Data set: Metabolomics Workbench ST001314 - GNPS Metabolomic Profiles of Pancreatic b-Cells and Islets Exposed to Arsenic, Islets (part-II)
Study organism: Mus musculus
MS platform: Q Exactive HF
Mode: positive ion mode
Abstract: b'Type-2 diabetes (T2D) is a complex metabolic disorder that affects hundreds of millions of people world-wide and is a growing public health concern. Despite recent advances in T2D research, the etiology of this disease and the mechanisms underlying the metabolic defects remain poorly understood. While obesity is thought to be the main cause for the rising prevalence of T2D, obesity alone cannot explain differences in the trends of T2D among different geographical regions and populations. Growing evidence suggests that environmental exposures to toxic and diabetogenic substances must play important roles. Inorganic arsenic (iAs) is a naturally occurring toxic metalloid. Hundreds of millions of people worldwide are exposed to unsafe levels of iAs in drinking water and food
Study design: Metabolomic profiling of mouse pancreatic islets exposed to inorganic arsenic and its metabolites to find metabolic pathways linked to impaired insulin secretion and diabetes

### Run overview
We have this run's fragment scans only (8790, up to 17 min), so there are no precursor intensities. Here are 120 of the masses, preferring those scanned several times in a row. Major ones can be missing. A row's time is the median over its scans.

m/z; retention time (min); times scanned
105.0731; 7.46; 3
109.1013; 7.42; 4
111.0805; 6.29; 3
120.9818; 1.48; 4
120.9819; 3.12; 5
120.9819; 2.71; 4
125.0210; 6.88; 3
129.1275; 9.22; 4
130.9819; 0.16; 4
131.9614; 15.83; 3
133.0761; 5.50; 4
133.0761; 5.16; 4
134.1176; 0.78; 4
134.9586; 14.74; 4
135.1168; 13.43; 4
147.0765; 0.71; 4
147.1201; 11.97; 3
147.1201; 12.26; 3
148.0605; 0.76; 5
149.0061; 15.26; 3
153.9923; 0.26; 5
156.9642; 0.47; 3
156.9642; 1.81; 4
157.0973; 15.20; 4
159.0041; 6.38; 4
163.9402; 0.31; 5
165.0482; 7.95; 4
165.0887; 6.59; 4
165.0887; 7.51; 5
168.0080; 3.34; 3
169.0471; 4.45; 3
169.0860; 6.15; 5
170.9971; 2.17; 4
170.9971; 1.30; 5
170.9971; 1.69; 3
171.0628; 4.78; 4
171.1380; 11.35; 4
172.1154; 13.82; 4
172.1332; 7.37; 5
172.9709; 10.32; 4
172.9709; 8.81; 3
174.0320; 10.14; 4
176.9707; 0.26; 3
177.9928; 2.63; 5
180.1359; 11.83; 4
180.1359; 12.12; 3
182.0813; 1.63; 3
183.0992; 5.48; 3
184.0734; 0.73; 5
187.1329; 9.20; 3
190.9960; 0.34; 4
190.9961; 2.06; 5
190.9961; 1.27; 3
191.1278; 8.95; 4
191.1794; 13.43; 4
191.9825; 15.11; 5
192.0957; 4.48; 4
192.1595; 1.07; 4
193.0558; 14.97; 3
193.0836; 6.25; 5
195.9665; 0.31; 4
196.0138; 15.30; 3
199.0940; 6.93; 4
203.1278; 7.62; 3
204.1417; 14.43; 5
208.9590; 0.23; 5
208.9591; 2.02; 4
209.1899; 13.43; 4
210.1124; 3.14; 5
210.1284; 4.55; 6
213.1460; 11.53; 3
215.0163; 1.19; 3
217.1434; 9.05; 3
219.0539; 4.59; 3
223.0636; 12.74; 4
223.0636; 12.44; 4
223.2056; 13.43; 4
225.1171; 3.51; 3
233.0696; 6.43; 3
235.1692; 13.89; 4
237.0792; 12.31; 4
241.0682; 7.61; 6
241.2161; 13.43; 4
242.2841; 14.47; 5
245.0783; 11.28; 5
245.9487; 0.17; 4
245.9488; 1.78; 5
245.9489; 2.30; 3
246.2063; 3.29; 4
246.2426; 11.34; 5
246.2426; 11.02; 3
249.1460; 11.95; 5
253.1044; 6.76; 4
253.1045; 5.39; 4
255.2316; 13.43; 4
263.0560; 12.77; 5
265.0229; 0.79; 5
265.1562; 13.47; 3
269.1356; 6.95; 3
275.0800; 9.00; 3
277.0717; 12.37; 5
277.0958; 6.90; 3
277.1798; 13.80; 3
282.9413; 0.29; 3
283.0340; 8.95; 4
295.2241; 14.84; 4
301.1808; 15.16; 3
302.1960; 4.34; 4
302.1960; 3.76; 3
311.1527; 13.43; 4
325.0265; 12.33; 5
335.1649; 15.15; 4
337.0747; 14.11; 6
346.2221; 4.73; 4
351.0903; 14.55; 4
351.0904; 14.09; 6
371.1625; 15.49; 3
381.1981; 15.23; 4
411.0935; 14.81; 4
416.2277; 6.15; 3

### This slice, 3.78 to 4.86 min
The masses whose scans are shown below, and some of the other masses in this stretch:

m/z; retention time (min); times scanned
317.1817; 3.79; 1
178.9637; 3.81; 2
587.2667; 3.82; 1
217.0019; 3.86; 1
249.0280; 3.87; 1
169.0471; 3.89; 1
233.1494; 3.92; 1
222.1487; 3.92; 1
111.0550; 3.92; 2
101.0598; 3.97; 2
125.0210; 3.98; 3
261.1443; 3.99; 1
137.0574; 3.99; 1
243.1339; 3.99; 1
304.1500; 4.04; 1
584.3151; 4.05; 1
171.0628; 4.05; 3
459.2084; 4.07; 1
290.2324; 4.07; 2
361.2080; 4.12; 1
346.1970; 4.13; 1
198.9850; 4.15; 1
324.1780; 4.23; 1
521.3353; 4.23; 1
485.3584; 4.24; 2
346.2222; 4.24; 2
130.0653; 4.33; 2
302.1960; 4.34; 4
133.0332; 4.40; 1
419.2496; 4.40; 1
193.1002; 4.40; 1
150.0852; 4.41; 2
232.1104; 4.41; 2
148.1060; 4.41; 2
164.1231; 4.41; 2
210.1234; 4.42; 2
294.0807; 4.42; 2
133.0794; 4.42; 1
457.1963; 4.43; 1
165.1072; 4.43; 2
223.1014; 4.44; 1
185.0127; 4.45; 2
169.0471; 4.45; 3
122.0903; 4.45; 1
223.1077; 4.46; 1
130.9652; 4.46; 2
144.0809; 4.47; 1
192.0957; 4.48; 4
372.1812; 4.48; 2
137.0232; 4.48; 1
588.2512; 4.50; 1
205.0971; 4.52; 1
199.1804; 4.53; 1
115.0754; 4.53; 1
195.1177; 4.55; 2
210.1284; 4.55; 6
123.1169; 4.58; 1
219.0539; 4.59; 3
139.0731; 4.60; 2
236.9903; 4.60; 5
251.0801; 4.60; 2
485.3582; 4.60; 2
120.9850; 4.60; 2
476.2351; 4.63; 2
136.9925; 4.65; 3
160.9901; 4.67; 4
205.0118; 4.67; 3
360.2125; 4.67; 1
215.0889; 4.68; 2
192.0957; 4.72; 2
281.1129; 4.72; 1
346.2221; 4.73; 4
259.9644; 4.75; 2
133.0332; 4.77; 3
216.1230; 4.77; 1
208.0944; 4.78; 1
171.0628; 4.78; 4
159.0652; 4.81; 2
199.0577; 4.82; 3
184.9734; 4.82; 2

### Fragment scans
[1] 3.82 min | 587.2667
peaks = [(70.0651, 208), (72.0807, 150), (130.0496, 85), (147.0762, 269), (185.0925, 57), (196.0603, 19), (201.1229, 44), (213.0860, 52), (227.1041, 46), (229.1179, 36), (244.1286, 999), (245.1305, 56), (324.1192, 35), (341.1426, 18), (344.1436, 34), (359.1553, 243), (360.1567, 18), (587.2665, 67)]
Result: C24H39N6O11+; most likely C24H38N6O11 as [M+H]+. No structure assigned.
Fragment ions:
- m/z 587.2665 C24H39N6O11+ precursor
- m/z 244.1286 C10H18N3O4+
- m/z 227.1041 C11H11N6+
- m/z 213.0860 C9H13N2O4+
- m/z 201.1229 C9H17N2O3+
- m/z 185.0925 C8H13N2O3+
- m/z 147.0762 C5H11N2O3+
- m/z 130.0496 C5H8NO3+
- m/z 72.0807 C4H10N+
- m/z 70.0651 C4H8N+
Chance of each structure for C24H38N6O11 [M+H]+:
- CC(C)C(N)C(=O)NC(CCC(=O)O)C(=O)NC(CC(=O)O)C(=O)N1CCCC1C(=O)NC(CCC(N)=O)C(=O)O (in silico) (0.13)
- other (0.87)

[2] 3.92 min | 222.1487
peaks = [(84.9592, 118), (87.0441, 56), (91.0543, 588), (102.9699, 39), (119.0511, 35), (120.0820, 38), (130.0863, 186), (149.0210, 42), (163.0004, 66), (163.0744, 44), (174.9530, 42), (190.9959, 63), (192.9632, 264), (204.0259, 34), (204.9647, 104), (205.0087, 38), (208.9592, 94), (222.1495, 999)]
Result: Ion formula C13H20NO2+; adduct and structure open.
Fragment ions:
- m/z 222.1495 C13H20NO2+ precursor
- m/z 163.0744 C10H11O2+ loss of C3H9N
- m/z 130.0863 C6H12NO2+ loss of C7H8
- m/z 91.0543 C7H7+ loss of C6H13NO2
- m/z 87.0441 C4H7O2+ loss of C9H13N

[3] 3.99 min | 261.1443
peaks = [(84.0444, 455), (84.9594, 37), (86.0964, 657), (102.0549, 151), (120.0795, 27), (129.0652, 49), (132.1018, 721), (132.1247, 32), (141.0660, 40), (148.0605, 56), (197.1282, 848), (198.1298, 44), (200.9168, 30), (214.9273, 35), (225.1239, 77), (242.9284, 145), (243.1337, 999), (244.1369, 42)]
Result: C11H21N2O5+; most likely C11H20N2O5 as [M+H]+. No structure assigned.
Fragment ions:
- m/z 243.1337 C11H19N2O4+ loss of H2O
- m/z 225.1239 C11H17N2O3+ loss of 2 H2O
- m/z 197.1282 C10H17N2O2+ loss of CH2O2 + H2O
- m/z 148.0605 C5H10NO4+ loss of C6H11NO
- m/z 141.0660 C6H9N2O2+ loss of C5H12O3
- m/z 132.1018 C6H14NO2+ loss of C5H7NO3
- m/z 129.0652 C5H9N2O2+ loss of C6H12O3
- m/z 102.0549 C4H8NO2+ loss of C7H13NO3
- m/z 86.0964 C5H12N+ loss of C6H9NO5
- m/z 84.0444 C4H6NO+ loss of C7H15NO4
Chance of each structure for C11H20N2O5 [M+H]+:
- glutamylisoleucine, CCC(C)C(NC(=O)C(N)CCC(=O)O)C(=O)O (0.43)
- Glu-Leu, CC(C)CC(NC(=O)C(N)CCC(=O)O)C(=O)O (0.03)
- gamma-Glu-Ile, CCC(C)C(NC(=O)CCC(N)C(=O)O)C(=O)O (0.03)
- other (0.51)

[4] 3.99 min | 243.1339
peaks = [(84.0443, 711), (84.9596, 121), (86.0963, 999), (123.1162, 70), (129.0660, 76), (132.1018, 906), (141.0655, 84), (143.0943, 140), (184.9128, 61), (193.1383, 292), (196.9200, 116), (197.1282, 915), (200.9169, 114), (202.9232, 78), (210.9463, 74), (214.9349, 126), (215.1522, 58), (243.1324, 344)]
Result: Appears at about the same time as scan 3, and together they fit one molecule, C11H20N2O5, as [M+H]+ there and [M+H-H2O]+ here. That would make the ion C11H19N2O4+.
Fragment ions:
- m/z 243.1324 C11H19N2O4+ precursor
- m/z 197.1282 C10H17N2O2+ loss of CH2O2
- m/z 141.0655 C6H9N2O2+ loss of C5H10O2
- m/z 132.1018 C6H14NO2+ loss of C5H5NO2
- m/z 129.0660 C5H9N2O2+ loss of C6H10O2
- m/z 123.1162 C9H15+ loss of C2H4N2O4
- m/z 86.0963 C5H12N+ loss of C6H7NO4
- m/z 84.0443 C4H6NO+ loss of C7H13NO3

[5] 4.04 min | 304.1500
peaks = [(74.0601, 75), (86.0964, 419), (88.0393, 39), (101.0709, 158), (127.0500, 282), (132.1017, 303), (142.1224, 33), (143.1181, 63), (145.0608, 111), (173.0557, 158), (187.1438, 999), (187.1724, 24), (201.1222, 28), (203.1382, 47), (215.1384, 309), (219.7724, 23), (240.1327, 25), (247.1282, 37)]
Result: C12H22N3O6+; most likely C12H21N3O6 as [M+H]+. No structure assigned.
Fragment ions:
- m/z 215.1384 C10H19N2O3+ loss of C2H3NO3
- m/z 203.1382 C9H19N2O3+ loss of C3H3NO3
- m/z 187.1438 C9H19N2O2+ loss of C3H3NO4
- m/z 173.0557 C6H9N2O4+ loss of C6H13NO2
- m/z 145.0608 C5H9N2O3+ loss of C7H13NO3
- m/z 143.1181 C7H15N2O+ loss of C5H7NO5
- m/z 132.1017 C6H14NO2+ loss of C6H8N2O4
- m/z 127.0500 C5H7N2O2+ loss of C7H15NO4
- m/z 101.0709 C4H9N2O+
- m/z 86.0964 C5H12N+
- m/z 74.0601 C3H8NO+
Chance of each structure for C12H21N3O6 [M+H]+:
- Gly-Asp-Leu, CC(C)CC(NC(=O)C(CC(=O)O)NC(=O)CN)C(=O)O (0.07)
- Gly-Asp-Ile, CCC(C)C(NC(=O)C(CC(=O)O)NC(=O)CN)C(=O)O (0.05)
- other (0.88)

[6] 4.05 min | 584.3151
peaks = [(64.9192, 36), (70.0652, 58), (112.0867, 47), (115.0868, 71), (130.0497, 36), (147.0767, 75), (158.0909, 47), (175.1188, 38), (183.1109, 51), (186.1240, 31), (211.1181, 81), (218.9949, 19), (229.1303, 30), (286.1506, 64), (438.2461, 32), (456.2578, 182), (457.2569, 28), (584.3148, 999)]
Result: C24H42N9O8+; most likely C24H41N9O8 as [M+H]+. No structure assigned.
Fragment ions:
- m/z 584.3148 C24H42N9O8+ precursor
- m/z 438.2461 C19H32N7O5+ loss of C5H10N2O3
- m/z 286.1506 C11H20N5O4+
- m/z 186.1240 C8H16N3O2+
- m/z 175.1188 C6H15N4O2+
- m/z 147.0767 C5H11N2O3+
- m/z 130.0497 C5H8NO3+
- m/z 115.0868 C5H11N2O+
- m/z 112.0867 C5H10N3+
- m/z 70.0652 C4H8N+
Chance of each structure for C24H41N9O8 [M+H]+:
- CC(NC(=O)C(NC(=O)C1CCC(=O)N1)C(C)C)C(=O)NC(CCCNC(=N)N)C(=O)NC(CCC(N)=O)C(=O)O (in silico) (0.15)
- other (0.85)

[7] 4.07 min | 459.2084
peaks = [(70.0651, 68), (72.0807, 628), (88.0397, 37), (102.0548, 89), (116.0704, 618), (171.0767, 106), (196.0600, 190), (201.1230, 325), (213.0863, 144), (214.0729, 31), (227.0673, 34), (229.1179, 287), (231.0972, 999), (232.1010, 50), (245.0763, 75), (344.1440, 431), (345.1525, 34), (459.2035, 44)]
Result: C19H31N4O9+; most likely C19H30N4O9 as [M+H]+. No structure assigned.
Fragment ions:
- m/z 459.2035 C19H31N4O9+ precursor
- m/z 344.1440 C14H22N3O7+ loss of C5H9NO2
- m/z 245.0763 C9H13N2O6+
- m/z 231.0972 C9H15N2O5+
- m/z 229.1179 C10H17N2O4+
- m/z 213.0863 C9H13N2O4+
- m/z 201.1230 C9H17N2O3+
- m/z 196.0600 C9H10NO4+
- m/z 171.0767 C7H11N2O3+
- m/z 116.0704 C5H10NO2+
- m/z 102.0548 C4H8NO2+
- m/z 72.0807 C4H10N+
- m/z 70.0651 C4H8N+
Chance of each structure for C19H30N4O9 [M+H]+:
- CC(C)C(N)C(=O)NC(CCC(=O)O)C(=O)NC(CC(=O)O)C(=O)N1CCCC1C(=O)O (in silico) (0.22)
- other (0.78)

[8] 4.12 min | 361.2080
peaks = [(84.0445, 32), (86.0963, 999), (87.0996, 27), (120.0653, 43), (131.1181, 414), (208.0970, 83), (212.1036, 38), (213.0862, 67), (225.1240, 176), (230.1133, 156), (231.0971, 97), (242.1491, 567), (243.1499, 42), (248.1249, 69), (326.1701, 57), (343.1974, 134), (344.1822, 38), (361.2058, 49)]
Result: C15H29N4O6+; most likely C15H28N4O6 as [M+H]+. No structure assigned.
Fragment ions:
- m/z 361.2058 C15H29N4O6+ precursor
- m/z 343.1974 C15H27N4O5+ loss of H2O
- m/z 326.1701 C15H24N3O5+ loss of H2O + NH3
- m/z 242.1491 C11H20N3O3+ loss of C4H9NO3
- m/z 231.0971 C9H15N2O5+ loss of C6H14N2O
- m/z 230.1133 C9H16N3O4+ loss of C6H13NO2
- m/z 225.1240 C11H17N2O3+ loss of C4H12N2O3
- m/z 213.0862 C9H13N2O4+ loss of C6H16N2O2
- m/z 131.1181 C6H15N2O+
- m/z 120.0653 C4H10NO3+
- m/z 86.0963 C5H12N+
Chance of each structure for C15H28N4O6 [M+H]+:
- Ile-Gln-Thr, CCC(C)C(N)C(=O)NC(CCC(N)=O)C(=O)NC(C(=O)O)C(C)O (0.24)
- Leu-Gln-Thr, CC(C)CC(N)C(=O)NC(CCC(N)=O)C(=O)NC(C(=O)O)C(C)O (0.07)
- other (0.69)

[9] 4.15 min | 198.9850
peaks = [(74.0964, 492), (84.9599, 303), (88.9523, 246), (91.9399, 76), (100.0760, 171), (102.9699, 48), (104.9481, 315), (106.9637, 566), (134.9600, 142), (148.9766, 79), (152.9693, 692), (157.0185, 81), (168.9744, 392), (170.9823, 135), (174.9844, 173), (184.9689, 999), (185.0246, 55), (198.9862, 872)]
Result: Likely inorganic or metal-containing ion.

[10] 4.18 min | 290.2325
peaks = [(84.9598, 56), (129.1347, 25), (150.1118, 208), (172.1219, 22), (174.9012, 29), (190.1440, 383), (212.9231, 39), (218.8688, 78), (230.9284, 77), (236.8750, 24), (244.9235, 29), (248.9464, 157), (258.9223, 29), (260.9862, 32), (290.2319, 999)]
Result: Tentative composition C15H32NO4+.
Fragment ions:
- m/z 290.2319 C15H32NO4+ precursor
- m/z 190.1440 C9H20NO3+ loss of C6H12O
- m/z 150.1118 C6H16NO3+ loss of C9H16O
Chance of each structure for C15H31NO4 [M+H]+:
- CC1(C)CC(O)CC(C)(C)N1CCOCCOCCO (in silico) (0.17)
- other (0.83)

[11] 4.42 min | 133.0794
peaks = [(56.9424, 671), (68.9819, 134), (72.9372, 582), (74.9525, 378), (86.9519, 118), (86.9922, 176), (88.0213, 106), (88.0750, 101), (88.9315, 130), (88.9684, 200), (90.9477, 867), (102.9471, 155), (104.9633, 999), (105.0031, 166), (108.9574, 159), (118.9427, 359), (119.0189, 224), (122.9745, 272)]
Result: Likely inorganic or metal-containing ion.

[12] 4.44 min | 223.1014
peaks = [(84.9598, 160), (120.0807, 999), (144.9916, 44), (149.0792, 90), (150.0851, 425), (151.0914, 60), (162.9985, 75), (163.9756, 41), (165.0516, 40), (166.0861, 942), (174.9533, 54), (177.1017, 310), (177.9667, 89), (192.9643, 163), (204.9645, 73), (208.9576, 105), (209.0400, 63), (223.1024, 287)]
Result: Not annotated.

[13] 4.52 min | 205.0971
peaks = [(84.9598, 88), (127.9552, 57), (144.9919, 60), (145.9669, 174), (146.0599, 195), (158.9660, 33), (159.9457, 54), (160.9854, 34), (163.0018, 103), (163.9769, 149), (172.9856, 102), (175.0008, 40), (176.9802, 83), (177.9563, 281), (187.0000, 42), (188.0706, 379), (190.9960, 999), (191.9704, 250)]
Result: Ion formula C11H13N2O2+; adduct and structure open. Much of the strong signal is not assigned to this ion.

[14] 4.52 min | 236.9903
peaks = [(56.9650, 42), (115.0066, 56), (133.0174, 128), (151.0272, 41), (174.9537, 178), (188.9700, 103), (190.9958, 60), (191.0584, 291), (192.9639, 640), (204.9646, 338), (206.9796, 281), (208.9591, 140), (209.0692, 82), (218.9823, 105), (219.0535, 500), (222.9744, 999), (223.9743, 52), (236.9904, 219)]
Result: Likely inorganic or metal-containing ion.

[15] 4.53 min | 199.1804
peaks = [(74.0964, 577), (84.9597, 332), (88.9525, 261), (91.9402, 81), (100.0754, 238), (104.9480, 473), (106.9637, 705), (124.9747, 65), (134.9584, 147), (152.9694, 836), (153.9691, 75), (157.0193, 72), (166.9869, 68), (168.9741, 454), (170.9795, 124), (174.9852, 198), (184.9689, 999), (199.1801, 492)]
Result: C11H23N2O+; most likely C11H22N2O as [M+H]+. No structure assigned. Much of the strong signal is not assigned to this ion.

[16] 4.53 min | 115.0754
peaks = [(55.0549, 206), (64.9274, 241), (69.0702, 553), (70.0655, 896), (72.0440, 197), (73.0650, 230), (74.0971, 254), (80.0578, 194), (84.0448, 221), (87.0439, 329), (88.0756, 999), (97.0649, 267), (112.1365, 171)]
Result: Neutral losses: H2O to 97.0649, C2H4 to 87.0439, C2H2O to 73.0650, CH2O2 to 69.0702.

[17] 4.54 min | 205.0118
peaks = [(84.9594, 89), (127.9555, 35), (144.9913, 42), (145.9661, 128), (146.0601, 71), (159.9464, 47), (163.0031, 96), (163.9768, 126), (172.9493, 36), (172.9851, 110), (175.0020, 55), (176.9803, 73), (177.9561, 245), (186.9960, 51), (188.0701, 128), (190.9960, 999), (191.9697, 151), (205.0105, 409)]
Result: Likely inorganic or metal-containing ion.

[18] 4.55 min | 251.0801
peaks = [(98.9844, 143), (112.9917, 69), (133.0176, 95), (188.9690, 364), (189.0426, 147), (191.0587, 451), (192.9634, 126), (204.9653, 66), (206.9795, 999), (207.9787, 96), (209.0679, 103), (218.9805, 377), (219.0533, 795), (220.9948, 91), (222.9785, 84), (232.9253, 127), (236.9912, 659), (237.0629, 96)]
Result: Neutral losses: CH4O to 219.0533, C2H4O2 to 191.0587.

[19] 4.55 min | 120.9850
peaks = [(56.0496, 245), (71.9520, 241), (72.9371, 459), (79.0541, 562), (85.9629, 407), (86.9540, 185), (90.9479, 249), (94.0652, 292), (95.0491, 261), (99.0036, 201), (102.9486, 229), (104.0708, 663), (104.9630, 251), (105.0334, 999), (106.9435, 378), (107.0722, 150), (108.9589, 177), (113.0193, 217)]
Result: Unassigned.

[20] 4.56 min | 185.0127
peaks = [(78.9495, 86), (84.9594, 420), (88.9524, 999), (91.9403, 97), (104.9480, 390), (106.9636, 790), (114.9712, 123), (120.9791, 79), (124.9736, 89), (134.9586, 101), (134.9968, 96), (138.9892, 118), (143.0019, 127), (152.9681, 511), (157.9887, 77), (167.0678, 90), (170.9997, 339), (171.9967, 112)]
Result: Likely inorganic or metal-containing ion.

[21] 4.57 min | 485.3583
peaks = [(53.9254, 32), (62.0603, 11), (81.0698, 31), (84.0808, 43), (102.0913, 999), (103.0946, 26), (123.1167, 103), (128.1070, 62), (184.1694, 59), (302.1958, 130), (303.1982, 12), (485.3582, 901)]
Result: Likely CC1(C)CC(OC(=O)CCC(=O)OC2CC(C)(C)N(CCO)C(C)(C)C2)CC(C)(C)N1CCO (C26H48N2O6, [M+H]+).
Fragment ions:
- m/z 485.3582 C26H49N2O6+ precursor
- m/z 302.1958 C15H28NO5+ loss of C11H21NO
- m/z 184.1694 C11H22NO+
- m/z 128.1070 C7H14NO+
- m/z 123.1167 C9H15+
- m/z 102.0913 C5H12NO+
- m/z 84.0808 C5H10N+ tetrahydropyridinium (piperidine type)
Chance of each structure for C26H48N2O6 [M+H]+:
- CC1(C)CC(OC(=O)CCC(=O)OC2CC(C)(C)N(CCO)C(C)(C)C2)CC(C)(C)N1CCO (0.72)
- CCON1C(C)(C)CC(OC(=O)CCC(=O)OC2CC(C)(C)N(OCC)C(C)(C)C2)CC1(C)C (0.04)
- other (0.24)

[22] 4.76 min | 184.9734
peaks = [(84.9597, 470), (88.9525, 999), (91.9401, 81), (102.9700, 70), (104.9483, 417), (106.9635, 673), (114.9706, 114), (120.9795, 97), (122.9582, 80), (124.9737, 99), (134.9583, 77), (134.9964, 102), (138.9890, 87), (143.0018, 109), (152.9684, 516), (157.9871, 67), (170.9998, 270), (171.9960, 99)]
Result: Likely inorganic or metal-containing ion.

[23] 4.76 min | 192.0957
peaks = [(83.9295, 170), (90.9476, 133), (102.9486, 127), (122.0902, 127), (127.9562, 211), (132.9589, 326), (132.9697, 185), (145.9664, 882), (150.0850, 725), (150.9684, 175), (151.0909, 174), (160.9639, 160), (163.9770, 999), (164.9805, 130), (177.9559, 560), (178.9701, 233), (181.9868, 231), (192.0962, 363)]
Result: Neutral losses: C2H2O to 150.0850.

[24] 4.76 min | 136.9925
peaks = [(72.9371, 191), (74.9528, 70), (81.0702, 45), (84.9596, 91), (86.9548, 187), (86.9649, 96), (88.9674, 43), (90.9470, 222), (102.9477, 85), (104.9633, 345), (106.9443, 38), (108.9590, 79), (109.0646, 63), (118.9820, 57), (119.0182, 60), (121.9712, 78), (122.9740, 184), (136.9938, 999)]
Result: Likely inorganic or metal-containing ion.

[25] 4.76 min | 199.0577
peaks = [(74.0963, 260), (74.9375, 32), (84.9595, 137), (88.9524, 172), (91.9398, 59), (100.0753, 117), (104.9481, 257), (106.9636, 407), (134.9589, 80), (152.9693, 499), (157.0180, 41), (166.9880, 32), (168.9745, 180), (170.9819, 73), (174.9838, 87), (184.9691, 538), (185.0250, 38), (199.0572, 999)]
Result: Not annotated.

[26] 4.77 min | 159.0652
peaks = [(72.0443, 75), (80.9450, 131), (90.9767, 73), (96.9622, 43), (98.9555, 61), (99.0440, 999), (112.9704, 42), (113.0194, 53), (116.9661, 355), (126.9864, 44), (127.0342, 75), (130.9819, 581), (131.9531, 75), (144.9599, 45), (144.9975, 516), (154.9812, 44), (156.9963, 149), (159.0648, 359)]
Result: Ion formula C7H11O4+; adduct and structure open. Possibly formed in the source.

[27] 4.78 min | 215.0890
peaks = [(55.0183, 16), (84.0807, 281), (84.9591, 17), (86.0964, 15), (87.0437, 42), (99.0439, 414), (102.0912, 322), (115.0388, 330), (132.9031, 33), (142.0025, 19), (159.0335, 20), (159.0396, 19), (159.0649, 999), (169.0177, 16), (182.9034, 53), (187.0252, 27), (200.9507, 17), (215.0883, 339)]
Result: No annotation.

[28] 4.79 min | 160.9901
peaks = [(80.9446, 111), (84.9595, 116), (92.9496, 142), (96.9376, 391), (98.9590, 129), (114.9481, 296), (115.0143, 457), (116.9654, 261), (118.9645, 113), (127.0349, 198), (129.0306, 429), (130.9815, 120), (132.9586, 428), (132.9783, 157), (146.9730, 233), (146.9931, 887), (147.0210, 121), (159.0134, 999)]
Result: Neutral losses: C2H4 to 132.9586, C2H6O to 114.9481.

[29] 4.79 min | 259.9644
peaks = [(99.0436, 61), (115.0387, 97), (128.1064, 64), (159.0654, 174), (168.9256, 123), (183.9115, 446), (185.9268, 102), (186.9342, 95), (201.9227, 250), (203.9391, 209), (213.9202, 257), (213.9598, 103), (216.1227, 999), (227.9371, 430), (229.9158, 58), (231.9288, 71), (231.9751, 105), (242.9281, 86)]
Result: Likely inorganic or metal-containing ion.

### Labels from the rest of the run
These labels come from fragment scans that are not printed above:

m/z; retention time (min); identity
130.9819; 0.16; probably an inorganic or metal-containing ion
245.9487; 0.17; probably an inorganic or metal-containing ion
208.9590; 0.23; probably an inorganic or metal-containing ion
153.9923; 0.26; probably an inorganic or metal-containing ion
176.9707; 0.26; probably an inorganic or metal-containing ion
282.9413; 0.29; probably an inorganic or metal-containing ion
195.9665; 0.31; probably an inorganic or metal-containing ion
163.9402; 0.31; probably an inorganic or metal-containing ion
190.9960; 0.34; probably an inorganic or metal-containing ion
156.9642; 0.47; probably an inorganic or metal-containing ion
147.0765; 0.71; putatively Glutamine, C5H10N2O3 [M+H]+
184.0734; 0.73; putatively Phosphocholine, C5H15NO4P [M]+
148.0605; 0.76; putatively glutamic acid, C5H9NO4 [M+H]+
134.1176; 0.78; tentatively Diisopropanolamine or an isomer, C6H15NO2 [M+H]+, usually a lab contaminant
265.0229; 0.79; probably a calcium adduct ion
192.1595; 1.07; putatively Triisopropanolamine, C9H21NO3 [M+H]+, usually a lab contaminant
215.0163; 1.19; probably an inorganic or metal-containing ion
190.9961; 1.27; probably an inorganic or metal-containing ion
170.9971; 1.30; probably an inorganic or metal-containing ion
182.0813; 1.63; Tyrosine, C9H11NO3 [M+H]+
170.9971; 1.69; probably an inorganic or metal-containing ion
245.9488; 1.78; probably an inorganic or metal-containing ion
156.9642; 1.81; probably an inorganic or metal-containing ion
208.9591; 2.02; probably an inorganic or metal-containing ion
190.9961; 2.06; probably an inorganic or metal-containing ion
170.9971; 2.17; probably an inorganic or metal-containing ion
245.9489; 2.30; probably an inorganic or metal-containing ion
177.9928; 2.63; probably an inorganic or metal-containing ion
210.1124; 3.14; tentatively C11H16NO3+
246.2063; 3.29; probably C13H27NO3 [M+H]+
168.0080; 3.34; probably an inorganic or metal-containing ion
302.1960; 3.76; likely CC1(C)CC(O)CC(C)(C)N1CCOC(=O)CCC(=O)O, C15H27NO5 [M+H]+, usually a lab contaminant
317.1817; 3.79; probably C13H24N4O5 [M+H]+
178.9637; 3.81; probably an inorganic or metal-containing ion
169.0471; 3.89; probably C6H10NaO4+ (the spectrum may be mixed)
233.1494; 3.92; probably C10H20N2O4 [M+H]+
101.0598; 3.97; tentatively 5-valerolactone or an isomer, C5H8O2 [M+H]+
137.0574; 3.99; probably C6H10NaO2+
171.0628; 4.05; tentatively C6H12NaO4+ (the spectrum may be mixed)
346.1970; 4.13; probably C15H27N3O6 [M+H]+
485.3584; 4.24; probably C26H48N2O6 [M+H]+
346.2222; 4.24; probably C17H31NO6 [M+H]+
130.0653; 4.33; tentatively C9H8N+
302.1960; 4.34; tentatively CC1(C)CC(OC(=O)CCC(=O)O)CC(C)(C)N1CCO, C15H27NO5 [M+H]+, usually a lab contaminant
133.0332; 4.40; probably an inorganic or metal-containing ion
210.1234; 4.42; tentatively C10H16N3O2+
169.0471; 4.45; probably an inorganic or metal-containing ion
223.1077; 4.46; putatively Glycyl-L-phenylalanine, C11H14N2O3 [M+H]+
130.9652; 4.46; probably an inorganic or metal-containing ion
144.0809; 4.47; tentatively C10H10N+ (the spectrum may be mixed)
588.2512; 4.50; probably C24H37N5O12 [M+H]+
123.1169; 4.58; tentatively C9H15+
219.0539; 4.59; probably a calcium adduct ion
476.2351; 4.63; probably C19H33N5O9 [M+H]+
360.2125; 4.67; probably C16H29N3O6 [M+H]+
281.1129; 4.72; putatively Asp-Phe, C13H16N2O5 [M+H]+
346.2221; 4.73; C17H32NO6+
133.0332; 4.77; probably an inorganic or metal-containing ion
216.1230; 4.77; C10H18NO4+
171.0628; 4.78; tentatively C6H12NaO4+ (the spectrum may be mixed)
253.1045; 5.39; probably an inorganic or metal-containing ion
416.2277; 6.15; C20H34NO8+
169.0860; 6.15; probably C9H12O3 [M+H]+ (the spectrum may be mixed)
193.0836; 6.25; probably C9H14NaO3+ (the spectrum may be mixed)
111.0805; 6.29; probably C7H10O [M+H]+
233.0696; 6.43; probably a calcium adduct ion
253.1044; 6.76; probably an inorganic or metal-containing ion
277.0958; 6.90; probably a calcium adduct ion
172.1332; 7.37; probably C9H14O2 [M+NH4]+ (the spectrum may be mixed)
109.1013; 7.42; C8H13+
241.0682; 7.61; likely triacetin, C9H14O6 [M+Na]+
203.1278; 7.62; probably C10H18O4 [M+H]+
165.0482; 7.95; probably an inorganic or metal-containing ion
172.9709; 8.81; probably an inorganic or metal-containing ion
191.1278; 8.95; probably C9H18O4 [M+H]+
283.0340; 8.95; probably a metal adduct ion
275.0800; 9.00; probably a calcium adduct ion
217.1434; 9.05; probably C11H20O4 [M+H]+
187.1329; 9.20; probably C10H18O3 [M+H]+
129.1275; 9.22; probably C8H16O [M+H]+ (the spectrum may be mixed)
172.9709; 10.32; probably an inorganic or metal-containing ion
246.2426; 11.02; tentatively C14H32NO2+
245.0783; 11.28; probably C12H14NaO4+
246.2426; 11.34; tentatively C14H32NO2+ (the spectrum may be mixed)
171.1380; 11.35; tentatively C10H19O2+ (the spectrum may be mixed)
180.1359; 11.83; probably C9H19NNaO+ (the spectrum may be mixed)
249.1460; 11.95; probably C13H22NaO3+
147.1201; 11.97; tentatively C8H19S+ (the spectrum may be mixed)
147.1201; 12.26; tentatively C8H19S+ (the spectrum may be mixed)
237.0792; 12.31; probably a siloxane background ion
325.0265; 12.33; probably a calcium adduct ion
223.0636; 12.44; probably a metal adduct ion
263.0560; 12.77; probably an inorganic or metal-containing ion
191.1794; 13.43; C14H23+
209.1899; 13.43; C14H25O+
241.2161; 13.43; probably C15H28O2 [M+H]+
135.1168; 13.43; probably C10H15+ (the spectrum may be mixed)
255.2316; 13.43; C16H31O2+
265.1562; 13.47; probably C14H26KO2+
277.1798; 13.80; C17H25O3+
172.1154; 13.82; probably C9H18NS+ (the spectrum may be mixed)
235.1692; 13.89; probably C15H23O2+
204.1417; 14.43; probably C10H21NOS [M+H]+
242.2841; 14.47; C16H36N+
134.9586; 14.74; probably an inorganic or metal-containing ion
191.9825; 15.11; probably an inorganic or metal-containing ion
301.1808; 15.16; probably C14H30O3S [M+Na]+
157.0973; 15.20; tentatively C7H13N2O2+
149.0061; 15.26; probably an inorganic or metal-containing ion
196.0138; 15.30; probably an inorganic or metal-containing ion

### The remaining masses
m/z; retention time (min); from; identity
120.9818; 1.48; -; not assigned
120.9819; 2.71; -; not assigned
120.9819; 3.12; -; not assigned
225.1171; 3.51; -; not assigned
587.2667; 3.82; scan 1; probably C24H38N6O11 [M+H]+
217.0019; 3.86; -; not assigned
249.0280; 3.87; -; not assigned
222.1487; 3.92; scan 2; C13H20NO2+
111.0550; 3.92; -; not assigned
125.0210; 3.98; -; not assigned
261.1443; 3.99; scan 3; probably C11H20N2O5 [M+H]+
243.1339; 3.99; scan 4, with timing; probably [M+H-H2O]+ of the molecule that gives 261.1443 (C11H20N2O5)
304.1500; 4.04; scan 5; probably C12H21N3O6 [M+H]+
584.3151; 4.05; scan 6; probably C24H41N9O8 [M+H]+
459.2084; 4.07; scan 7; probably C19H30N4O9 [M+H]+
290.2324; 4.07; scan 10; tentatively C15H32NO4+
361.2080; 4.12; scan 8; probably C15H28N4O6 [M+H]+
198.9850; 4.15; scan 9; probably an inorganic or metal-containing ion
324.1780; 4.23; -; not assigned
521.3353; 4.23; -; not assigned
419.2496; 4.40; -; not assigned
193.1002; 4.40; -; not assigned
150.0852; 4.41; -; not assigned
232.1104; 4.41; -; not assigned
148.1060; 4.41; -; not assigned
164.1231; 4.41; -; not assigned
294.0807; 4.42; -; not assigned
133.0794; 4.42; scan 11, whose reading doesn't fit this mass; not assigned
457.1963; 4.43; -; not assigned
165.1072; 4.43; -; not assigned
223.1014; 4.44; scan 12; not assigned
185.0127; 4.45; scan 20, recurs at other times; probably an inorganic or metal-containing ion (perhaps background, or a peak's tail)
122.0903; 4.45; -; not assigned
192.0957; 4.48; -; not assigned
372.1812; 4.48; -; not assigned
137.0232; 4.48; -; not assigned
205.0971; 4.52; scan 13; probably C11H13N2O2+ (the spectrum may be mixed)
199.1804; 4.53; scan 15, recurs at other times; probably C11H22N2O [M+H]+ (the spectrum may be mixed) (perhaps background, or a peak's tail)
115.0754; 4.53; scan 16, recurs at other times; not assigned (perhaps background, or a peak's tail)
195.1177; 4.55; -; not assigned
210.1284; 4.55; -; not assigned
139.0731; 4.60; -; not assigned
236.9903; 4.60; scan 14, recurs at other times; probably an inorganic or metal-containing ion (perhaps background, or a peak's tail)
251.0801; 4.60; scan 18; not assigned
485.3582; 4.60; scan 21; likely CC1(C)CC(OC(=O)CCC(=O)OC2CC(C)(C)N(CCO)C(C)(C)C2)CC(C)(C)N1CCO, C26H48N2O6 [M+H]+, usually a lab contaminant
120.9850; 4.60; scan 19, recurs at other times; not assigned (perhaps background, or a peak's tail)
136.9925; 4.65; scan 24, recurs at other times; probably an inorganic or metal-containing ion (perhaps background, or a peak's tail)
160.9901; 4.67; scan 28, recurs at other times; not assigned (perhaps background, or a peak's tail)
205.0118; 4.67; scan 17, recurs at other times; probably an inorganic or metal-containing ion (perhaps background, or a peak's tail)
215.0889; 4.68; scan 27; not assigned
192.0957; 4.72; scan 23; not assigned
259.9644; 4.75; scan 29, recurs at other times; probably an inorganic or metal-containing ion (perhaps background, or a peak's tail)
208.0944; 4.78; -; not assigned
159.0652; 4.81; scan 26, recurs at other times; probably C7H11O4+ (perhaps background, or a peak's tail)
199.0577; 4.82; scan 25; not assigned
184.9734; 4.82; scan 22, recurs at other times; probably an inorganic or metal-containing ion (perhaps background, or a peak's tail)
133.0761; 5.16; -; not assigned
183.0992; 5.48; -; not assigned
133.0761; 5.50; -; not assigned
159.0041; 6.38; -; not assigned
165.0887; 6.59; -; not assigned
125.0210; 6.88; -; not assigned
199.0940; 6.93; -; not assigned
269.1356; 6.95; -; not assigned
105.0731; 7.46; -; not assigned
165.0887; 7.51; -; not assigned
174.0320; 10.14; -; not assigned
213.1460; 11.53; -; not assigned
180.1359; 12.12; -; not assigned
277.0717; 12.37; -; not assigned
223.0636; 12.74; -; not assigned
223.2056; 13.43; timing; probably [M+H-H2O]+ of the molecule that gives 241.2161 (C15H28O2)
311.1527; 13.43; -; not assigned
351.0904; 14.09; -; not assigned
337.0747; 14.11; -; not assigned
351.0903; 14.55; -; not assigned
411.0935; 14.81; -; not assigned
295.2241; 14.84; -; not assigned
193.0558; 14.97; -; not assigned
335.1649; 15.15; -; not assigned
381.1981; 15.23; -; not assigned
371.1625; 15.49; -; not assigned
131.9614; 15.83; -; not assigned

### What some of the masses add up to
- At 3.99 min, 2 masses probably come from one molecule, C11H20N2O5: 261.1443 [M+H]+ and 243.1339 [M+H-H2O]+.
- At 13.43 min, 2 masses probably come from one molecule, C15H28O2: 241.2161 [M+H]+ and 223.2056 [M+H-H2O]+.